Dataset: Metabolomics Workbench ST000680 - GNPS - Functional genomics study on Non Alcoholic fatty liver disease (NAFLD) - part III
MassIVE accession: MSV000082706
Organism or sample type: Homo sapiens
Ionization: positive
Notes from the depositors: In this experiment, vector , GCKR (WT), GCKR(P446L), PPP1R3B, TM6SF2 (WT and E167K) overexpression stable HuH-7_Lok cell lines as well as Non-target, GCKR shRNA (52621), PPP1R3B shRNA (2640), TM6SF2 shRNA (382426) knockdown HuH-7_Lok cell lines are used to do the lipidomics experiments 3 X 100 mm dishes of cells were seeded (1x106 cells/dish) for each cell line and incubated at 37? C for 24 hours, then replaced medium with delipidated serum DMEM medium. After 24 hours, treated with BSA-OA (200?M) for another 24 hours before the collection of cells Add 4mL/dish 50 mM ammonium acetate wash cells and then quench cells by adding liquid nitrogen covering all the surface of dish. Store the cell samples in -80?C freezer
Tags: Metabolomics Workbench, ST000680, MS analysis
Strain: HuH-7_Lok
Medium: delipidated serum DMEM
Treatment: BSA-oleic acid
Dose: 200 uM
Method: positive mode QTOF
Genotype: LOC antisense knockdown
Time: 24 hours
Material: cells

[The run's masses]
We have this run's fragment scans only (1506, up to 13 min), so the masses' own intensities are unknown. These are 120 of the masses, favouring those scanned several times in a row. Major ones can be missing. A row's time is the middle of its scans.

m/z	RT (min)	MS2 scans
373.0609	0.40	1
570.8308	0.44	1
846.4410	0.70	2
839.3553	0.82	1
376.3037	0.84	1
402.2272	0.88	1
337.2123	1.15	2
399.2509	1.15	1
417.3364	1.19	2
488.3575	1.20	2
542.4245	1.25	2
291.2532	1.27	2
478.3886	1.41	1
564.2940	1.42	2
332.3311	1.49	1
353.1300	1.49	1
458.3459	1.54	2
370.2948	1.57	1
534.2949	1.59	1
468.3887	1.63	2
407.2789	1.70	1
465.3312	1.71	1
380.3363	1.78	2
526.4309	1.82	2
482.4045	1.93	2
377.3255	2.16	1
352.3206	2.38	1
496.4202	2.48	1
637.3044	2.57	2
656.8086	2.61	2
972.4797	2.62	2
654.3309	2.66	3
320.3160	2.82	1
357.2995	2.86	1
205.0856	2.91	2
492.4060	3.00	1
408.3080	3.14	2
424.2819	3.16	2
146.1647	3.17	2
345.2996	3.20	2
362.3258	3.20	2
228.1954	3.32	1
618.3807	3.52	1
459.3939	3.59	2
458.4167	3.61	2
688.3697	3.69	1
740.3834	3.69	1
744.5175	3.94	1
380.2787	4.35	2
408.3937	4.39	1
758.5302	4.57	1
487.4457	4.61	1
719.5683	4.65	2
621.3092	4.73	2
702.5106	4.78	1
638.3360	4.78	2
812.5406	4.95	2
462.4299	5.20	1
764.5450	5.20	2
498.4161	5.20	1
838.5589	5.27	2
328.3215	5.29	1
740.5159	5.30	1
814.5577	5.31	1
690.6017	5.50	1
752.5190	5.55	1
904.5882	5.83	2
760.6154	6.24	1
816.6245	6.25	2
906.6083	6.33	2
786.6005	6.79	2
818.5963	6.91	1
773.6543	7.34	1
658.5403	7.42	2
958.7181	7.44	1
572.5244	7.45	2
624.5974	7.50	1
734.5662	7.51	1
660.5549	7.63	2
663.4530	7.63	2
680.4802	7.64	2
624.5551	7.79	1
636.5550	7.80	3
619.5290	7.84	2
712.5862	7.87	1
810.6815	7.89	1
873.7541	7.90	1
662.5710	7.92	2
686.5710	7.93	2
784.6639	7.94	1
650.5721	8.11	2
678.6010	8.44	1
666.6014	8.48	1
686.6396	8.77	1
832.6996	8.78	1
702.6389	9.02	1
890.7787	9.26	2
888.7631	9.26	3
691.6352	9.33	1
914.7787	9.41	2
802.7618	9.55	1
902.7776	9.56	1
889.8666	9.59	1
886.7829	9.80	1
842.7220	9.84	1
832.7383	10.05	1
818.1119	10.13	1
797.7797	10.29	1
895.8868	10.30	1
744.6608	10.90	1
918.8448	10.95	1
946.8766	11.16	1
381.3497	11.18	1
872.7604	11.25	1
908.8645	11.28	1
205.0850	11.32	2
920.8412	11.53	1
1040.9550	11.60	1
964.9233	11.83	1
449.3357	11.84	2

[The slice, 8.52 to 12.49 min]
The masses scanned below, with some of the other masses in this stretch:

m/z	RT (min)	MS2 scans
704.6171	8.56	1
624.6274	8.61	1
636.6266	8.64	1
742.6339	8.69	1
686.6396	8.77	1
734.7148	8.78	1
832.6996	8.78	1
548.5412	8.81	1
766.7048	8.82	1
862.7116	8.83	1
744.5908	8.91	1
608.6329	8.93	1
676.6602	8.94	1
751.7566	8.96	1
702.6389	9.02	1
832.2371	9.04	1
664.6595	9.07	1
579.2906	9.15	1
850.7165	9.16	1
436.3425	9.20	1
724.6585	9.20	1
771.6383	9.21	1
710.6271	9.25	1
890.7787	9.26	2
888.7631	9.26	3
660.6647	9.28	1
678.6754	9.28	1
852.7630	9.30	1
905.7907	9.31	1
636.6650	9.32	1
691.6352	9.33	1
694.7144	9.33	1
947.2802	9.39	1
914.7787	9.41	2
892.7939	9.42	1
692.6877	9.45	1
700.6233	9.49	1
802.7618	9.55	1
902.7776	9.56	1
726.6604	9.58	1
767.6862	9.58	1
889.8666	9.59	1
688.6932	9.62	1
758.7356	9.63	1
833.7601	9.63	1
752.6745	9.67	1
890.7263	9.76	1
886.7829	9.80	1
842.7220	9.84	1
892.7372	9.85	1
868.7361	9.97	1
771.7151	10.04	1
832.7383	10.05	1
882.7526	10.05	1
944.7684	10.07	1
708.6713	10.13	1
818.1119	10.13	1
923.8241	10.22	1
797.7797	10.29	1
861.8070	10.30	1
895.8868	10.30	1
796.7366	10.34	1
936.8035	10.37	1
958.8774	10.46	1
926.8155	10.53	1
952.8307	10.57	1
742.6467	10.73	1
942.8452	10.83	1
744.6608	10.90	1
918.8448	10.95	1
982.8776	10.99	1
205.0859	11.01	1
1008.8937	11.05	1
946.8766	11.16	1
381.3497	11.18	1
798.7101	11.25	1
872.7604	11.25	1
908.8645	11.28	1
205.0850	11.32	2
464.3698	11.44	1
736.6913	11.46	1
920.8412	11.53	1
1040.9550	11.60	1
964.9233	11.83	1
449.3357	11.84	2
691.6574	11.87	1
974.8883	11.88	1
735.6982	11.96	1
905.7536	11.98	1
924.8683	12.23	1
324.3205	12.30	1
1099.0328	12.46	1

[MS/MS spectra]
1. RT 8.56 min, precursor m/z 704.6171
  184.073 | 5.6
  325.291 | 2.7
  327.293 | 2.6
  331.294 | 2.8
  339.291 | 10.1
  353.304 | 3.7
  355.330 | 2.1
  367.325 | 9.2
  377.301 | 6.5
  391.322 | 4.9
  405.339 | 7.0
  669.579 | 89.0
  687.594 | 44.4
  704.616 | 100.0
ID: Ion C44H82NO5+, likely [M+NH4]+ of C44H78O5; structure open. Likely class: Glycerolipids.

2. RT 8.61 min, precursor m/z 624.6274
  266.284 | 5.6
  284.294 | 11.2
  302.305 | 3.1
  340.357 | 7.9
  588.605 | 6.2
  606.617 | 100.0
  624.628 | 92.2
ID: C40H81NO3, seen as [M+H]+: Cer 40:0;O2. Sum composition; the individual chains are not resolved. Belongs to ceramide.

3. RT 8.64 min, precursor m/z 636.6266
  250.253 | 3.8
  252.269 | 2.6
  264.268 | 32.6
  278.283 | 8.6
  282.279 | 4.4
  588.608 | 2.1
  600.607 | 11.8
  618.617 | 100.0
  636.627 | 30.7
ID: Cer 18:1;O2/23:0, C41H81NO3, [M+H]+; ceramide by its class-specific fragments. Double-bond positions are not determined.

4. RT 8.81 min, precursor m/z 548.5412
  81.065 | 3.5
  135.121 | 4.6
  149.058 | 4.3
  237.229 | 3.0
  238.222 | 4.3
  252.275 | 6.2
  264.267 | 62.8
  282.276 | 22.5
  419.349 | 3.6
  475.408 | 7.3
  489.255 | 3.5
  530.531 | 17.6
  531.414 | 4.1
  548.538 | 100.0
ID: Lipid: Cer 18:1;O2/18:0 (C36H71NO3, [M+H-H2O]+).

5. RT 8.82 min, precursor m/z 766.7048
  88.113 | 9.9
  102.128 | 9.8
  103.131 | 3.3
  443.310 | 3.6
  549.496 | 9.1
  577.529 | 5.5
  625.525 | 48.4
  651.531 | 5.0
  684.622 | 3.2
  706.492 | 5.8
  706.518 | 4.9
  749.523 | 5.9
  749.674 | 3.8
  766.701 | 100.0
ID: Small ions: 102.128 C6H16N+, 88.113 C5H14N+.

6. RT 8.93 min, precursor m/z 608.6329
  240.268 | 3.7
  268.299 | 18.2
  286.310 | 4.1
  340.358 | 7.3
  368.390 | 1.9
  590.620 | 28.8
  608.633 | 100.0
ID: Ion C40H82NO2+, likely [M+H]+ of C40H81NO2; structure open. Likely class: Fatty Acyls.

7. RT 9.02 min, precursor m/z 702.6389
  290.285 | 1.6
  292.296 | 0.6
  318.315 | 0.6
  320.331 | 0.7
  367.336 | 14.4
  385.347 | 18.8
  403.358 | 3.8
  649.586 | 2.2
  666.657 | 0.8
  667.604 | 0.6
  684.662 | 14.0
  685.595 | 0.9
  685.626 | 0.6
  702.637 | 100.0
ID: Ion C45H84NO4+, likely [M+NH4]+ of C45H80O4; structure open. Likely class: Steroids and steroid derivatives.
Candidates for C45H80O4 [M+NH4]+, with the chance of each: 0.05 CCCCCCCCC(O)C(O)CCCCCCCC(=O)OC1CCC2(C)C(=CCC3C2CCC2(C)C(C(C)CCCC(C)C)CCC32)C1 | 0.05 CCCCCCCCC=CCCCCCCCC(=O)OC1CCC2(C)C3CCC4(C)C(C(C)CCCC(C)C)CCC4C3CC(O)C2(O)C1 (in silico) | 0.04 CCCCCCC(O)CCCCCCCCCCC(=O)OC1CC(O)CC2=CCC3C4CCC(C(C)CCCC(C)C)C4(C)CCC3C21C | 0.03 CCCCCCCCC=CCCCCCCCC(=O)OC1CC2C3CCC(C(C)CCCC(C)C)C3(C)CCC2C2(C)CCC(O)CC12O (in silico) | 0.83 not listed

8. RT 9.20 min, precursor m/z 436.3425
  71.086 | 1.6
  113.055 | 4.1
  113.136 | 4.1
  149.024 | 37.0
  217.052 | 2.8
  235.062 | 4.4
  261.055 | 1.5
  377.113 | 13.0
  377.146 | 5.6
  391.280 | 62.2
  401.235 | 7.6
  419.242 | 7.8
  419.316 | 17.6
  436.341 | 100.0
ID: Precursor loses NH3 to 419.316. Best ion formula, uncertain: C26H46NO4+. This spectrum alone may not be enough to confirm it.

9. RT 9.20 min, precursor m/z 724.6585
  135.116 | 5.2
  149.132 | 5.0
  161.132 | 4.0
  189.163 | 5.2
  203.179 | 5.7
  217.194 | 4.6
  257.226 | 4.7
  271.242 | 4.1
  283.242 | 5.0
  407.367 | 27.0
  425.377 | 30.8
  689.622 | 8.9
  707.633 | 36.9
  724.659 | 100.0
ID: Ion C48H86NO3+, likely [M+NH4]+ of C48H82O3; structure open.

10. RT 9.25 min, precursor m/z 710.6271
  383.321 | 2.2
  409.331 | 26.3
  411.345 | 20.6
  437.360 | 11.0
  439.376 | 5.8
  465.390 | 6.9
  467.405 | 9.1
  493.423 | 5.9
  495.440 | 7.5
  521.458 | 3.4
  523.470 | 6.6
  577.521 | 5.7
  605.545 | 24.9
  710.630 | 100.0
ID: Ion formula C43H84NO6+; adduct and structure open. Likely class: Glycerolipids.

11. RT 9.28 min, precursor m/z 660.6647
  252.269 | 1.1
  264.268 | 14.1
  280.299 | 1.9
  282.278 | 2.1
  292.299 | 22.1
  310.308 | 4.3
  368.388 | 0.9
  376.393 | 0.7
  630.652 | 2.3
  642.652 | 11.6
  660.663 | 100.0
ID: Ion formula C44H86NO2+; adduct and structure open. Likely class: Sphingolipids.

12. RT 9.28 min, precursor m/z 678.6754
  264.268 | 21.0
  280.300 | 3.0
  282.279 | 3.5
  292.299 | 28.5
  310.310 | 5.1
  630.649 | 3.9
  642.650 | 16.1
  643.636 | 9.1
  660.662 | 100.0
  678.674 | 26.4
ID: Precursor loses H2O to 660.662. Tentatively the lipid Cer 44:1;O2 (C44H87NO3, [M+H]+).

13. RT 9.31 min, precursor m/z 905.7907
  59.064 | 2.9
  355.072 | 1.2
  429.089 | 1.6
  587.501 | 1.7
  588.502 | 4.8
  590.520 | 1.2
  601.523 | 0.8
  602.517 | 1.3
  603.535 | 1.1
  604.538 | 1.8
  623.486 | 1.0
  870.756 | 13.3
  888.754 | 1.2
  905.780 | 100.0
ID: Ion formula C55H105N2O7+; adduct and structure open. This ion alone may not settle the call.

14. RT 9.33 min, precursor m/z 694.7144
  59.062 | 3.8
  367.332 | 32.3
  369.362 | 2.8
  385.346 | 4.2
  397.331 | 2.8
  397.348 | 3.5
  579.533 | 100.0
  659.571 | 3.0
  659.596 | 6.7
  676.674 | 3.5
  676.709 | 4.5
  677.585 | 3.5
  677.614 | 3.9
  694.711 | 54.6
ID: Likely inorganic or metal-containing ion.

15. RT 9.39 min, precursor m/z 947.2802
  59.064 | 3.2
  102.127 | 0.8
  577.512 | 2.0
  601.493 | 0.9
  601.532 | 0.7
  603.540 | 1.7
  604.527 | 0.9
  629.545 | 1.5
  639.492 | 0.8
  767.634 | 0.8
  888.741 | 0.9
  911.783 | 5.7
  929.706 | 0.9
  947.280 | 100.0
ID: Small ions: 102.127 C6H16N+.

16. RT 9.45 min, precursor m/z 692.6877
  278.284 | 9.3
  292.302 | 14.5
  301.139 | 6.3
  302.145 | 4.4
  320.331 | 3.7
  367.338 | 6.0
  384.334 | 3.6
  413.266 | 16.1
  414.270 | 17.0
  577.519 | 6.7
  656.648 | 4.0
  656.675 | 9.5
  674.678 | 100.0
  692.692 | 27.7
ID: Precursor loses H2O to 674.678. Formula candidates: C45H90NO3+ 0.82. The first would be C45H89NO3 as [M+H]+.

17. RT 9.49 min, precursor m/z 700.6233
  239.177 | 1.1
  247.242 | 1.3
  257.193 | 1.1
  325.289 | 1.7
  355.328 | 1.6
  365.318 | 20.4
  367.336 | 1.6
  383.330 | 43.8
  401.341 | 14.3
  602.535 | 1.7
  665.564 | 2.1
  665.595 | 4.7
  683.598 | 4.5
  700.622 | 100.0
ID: Ion C45H82NO4+, likely [M+NH4]+ of C45H78O4; structure open. Likely class: Steroids and steroid derivatives.

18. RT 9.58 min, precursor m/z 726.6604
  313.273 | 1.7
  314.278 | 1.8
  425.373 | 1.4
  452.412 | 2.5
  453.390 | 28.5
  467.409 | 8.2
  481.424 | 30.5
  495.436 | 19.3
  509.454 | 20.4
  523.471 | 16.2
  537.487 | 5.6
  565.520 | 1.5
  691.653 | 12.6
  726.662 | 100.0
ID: Lipid: TG 41:0 (C44H84O6, [M+NH4]+).

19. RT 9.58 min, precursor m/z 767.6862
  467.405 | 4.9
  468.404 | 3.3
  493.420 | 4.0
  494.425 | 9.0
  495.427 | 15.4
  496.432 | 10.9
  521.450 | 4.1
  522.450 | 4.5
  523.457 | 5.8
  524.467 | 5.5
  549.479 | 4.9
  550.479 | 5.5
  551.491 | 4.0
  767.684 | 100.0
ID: Ion formula C46H91N2O6+; adduct and structure open. This ion alone may not settle the call.

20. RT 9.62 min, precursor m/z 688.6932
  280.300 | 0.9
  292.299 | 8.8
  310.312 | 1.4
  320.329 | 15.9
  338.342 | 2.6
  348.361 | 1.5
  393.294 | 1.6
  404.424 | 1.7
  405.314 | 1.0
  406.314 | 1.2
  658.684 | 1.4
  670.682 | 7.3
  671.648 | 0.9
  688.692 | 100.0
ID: Ion formula C46H90NO2+; adduct and structure open. Likely class: Sphingolipids.

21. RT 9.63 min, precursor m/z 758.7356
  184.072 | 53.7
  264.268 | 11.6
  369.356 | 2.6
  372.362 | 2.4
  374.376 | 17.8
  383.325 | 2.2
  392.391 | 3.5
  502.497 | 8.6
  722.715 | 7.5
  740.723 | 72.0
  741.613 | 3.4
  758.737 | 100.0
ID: Precursor loses H2O to 740.723, 2 H2O to 722.715.

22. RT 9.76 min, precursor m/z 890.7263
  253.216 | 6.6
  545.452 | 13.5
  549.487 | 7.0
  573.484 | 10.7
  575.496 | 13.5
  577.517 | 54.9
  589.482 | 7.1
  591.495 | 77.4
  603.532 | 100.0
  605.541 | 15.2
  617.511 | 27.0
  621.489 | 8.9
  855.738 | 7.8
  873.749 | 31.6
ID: Ion C57H96NO6+, likely [M+NH4]+ of C57H92O6; structure open.

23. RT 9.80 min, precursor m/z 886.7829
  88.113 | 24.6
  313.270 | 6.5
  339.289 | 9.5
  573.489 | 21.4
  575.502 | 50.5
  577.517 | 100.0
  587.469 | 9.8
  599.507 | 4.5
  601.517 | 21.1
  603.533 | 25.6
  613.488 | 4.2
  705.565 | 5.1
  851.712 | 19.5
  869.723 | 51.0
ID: Ion formula C56H104NO6+; adduct and structure open. Likely class: Glycerolipids.

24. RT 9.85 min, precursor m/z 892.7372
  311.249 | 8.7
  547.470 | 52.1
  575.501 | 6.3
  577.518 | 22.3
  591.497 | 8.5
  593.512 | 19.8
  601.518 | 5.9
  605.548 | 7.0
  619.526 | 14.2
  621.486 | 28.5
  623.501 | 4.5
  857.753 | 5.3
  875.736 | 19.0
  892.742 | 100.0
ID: Ion formula C57H98NO6+; adduct and structure open. Likely class: Glycerolipids.

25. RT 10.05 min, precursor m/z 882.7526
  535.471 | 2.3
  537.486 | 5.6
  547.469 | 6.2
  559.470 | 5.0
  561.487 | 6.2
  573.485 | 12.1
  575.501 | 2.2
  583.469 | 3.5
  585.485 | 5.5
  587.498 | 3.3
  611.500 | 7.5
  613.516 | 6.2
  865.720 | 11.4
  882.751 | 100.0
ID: Level 3: TG 53:6 | C56H96O6 | [M+NH4]+.

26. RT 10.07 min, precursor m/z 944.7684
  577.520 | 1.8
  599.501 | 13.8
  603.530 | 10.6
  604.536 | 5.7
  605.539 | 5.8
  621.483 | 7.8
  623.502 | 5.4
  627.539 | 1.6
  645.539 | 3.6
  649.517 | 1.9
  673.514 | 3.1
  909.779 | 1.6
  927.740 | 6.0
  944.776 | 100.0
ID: Precursor ion composition C61H102NO6+; no structure assigned.

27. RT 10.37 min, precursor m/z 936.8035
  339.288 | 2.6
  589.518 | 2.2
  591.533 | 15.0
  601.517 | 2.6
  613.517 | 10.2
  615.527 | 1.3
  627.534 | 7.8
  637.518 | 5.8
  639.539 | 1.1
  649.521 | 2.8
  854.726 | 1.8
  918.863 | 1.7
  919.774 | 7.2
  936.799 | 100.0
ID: triacylglycerol; TG 57:7; C60H102O6; [M+NH4]+. Sum composition; the individual chains are not resolved.

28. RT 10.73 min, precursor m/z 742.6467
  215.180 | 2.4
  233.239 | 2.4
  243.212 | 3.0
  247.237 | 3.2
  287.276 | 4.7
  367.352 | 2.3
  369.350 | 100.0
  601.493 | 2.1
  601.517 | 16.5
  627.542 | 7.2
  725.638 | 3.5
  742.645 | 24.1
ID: Lipid: CE 24:6 (C51H80O2, [M+NH4]+).

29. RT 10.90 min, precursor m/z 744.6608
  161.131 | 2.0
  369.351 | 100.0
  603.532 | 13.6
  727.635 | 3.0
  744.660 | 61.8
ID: CE 24:5, C51H82O2, [M+NH4]+; cholesteryl ester by its class-specific fragments.

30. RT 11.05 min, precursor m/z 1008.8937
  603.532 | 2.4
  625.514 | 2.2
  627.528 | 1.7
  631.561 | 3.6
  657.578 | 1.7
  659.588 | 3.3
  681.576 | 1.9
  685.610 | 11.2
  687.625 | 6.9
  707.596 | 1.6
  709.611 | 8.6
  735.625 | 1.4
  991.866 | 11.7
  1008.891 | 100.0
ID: Ion formula C65H118NO6+; adduct and structure open. Likely class: Glycerolipids.

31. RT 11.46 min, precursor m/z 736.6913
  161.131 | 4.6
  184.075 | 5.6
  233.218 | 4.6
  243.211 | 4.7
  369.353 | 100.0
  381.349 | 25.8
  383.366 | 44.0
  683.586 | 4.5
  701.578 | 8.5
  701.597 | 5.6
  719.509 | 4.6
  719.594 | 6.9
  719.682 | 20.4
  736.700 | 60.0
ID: Lipid: CE 23:2 (C50H86O2, [M+NH4]+).

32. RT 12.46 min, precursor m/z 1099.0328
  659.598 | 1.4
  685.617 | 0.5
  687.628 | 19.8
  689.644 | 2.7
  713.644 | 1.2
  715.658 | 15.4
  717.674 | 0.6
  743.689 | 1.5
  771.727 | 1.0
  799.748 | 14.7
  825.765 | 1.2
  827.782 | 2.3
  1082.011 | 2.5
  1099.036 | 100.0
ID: Ion C71H136NO6+, likely [M+NH4]+ of C71H132O6; structure open. Likely class: Glycerolipids.

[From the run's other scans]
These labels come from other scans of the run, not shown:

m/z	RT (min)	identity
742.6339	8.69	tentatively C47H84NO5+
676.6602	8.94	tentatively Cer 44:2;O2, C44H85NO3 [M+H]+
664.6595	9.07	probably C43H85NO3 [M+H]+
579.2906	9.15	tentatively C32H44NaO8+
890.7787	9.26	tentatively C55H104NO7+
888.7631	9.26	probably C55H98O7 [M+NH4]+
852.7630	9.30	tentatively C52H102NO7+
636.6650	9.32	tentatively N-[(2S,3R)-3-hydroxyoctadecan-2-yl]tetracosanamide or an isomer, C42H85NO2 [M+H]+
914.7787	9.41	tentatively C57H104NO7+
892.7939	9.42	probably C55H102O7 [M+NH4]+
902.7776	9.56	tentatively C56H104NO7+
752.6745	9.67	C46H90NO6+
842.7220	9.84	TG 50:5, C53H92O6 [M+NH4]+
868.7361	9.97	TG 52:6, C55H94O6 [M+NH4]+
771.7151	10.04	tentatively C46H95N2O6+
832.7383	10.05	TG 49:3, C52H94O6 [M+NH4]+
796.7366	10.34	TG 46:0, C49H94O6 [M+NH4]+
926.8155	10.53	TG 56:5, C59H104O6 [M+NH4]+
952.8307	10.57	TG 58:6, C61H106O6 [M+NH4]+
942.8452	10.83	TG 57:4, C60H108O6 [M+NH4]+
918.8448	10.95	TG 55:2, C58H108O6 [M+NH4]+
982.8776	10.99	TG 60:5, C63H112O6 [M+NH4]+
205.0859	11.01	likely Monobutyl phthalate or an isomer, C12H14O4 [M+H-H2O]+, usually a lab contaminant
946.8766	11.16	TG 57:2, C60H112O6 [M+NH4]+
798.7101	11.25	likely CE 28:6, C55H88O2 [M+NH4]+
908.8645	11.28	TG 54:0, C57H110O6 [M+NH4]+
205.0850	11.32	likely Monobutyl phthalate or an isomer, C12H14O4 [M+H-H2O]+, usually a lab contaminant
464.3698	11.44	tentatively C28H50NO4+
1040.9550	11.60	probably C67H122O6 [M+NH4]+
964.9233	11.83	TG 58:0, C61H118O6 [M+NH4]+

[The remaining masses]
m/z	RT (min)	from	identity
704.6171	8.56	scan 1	probably C44H78O5 [M+NH4]+
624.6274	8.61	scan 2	putatively Cer 40:0;O2, C40H81NO3 [M+H]+
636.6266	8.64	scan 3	Cer 18:1;O2/23:0, C41H81NO3 [M+H]+
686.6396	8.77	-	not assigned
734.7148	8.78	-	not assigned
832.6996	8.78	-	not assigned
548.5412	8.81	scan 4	Cer 18:1;O2/18:0, C36H71NO3 [M+H-H2O]+
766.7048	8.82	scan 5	not assigned
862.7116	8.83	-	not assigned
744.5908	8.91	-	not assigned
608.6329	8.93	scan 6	probably C40H81NO2 [M+H]+
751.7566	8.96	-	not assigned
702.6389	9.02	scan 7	probably C45H80O4 [M+NH4]+
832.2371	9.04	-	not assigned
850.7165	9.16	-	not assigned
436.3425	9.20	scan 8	tentatively C26H46NO4+
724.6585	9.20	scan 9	probably C48H82O3 [M+NH4]+
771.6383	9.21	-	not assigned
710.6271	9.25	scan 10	C43H84NO6+
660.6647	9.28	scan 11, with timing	probably [M+H-H2O]+ of the molecule that gives 678.6754 (tentatively Cer 44:1;O2)
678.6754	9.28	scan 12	tentatively Cer 44:1;O2, C44H87NO3 [M+H]+
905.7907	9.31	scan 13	probably C55H105N2O7+
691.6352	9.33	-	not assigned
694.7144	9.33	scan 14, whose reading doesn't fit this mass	not assigned
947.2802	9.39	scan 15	not assigned
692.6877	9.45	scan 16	not assigned
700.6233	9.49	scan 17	probably C45H78O4 [M+NH4]+
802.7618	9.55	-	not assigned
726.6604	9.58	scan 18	TG 41:0, C44H84O6 [M+NH4]+
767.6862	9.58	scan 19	probably C46H91N2O6+
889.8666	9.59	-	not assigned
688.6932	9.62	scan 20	C46H90NO2+
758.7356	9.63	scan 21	not assigned
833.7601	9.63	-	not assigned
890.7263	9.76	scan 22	probably C57H92O6 [M+NH4]+
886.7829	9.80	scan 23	C56H104NO6+
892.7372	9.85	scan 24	C57H98NO6+
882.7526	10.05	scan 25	TG 53:6, C56H96O6 [M+NH4]+
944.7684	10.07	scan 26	C61H102NO6+
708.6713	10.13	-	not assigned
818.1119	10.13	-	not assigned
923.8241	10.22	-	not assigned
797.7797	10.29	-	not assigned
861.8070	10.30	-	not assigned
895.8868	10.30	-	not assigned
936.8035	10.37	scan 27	TG 57:7, C60H102O6 [M+NH4]+
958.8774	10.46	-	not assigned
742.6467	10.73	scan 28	CE 24:6, C51H80O2 [M+NH4]+
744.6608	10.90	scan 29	CE 24:5, C51H82O2 [M+NH4]+
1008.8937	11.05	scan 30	C65H118NO6+
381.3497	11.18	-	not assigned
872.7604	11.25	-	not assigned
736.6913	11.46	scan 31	CE 23:2, C50H86O2 [M+NH4]+
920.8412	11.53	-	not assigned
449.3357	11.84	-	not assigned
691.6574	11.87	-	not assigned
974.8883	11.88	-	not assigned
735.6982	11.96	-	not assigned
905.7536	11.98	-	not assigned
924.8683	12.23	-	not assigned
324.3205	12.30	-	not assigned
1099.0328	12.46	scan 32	probably C71H132O6 [M+NH4]+

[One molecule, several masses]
- At 9.28 min, 2 masses probably come from one molecule, tentatively Cer 44:1;O2 (C44H87NO3): 678.6754 [M+H]+ and 660.6647 [M+H-H2O]+.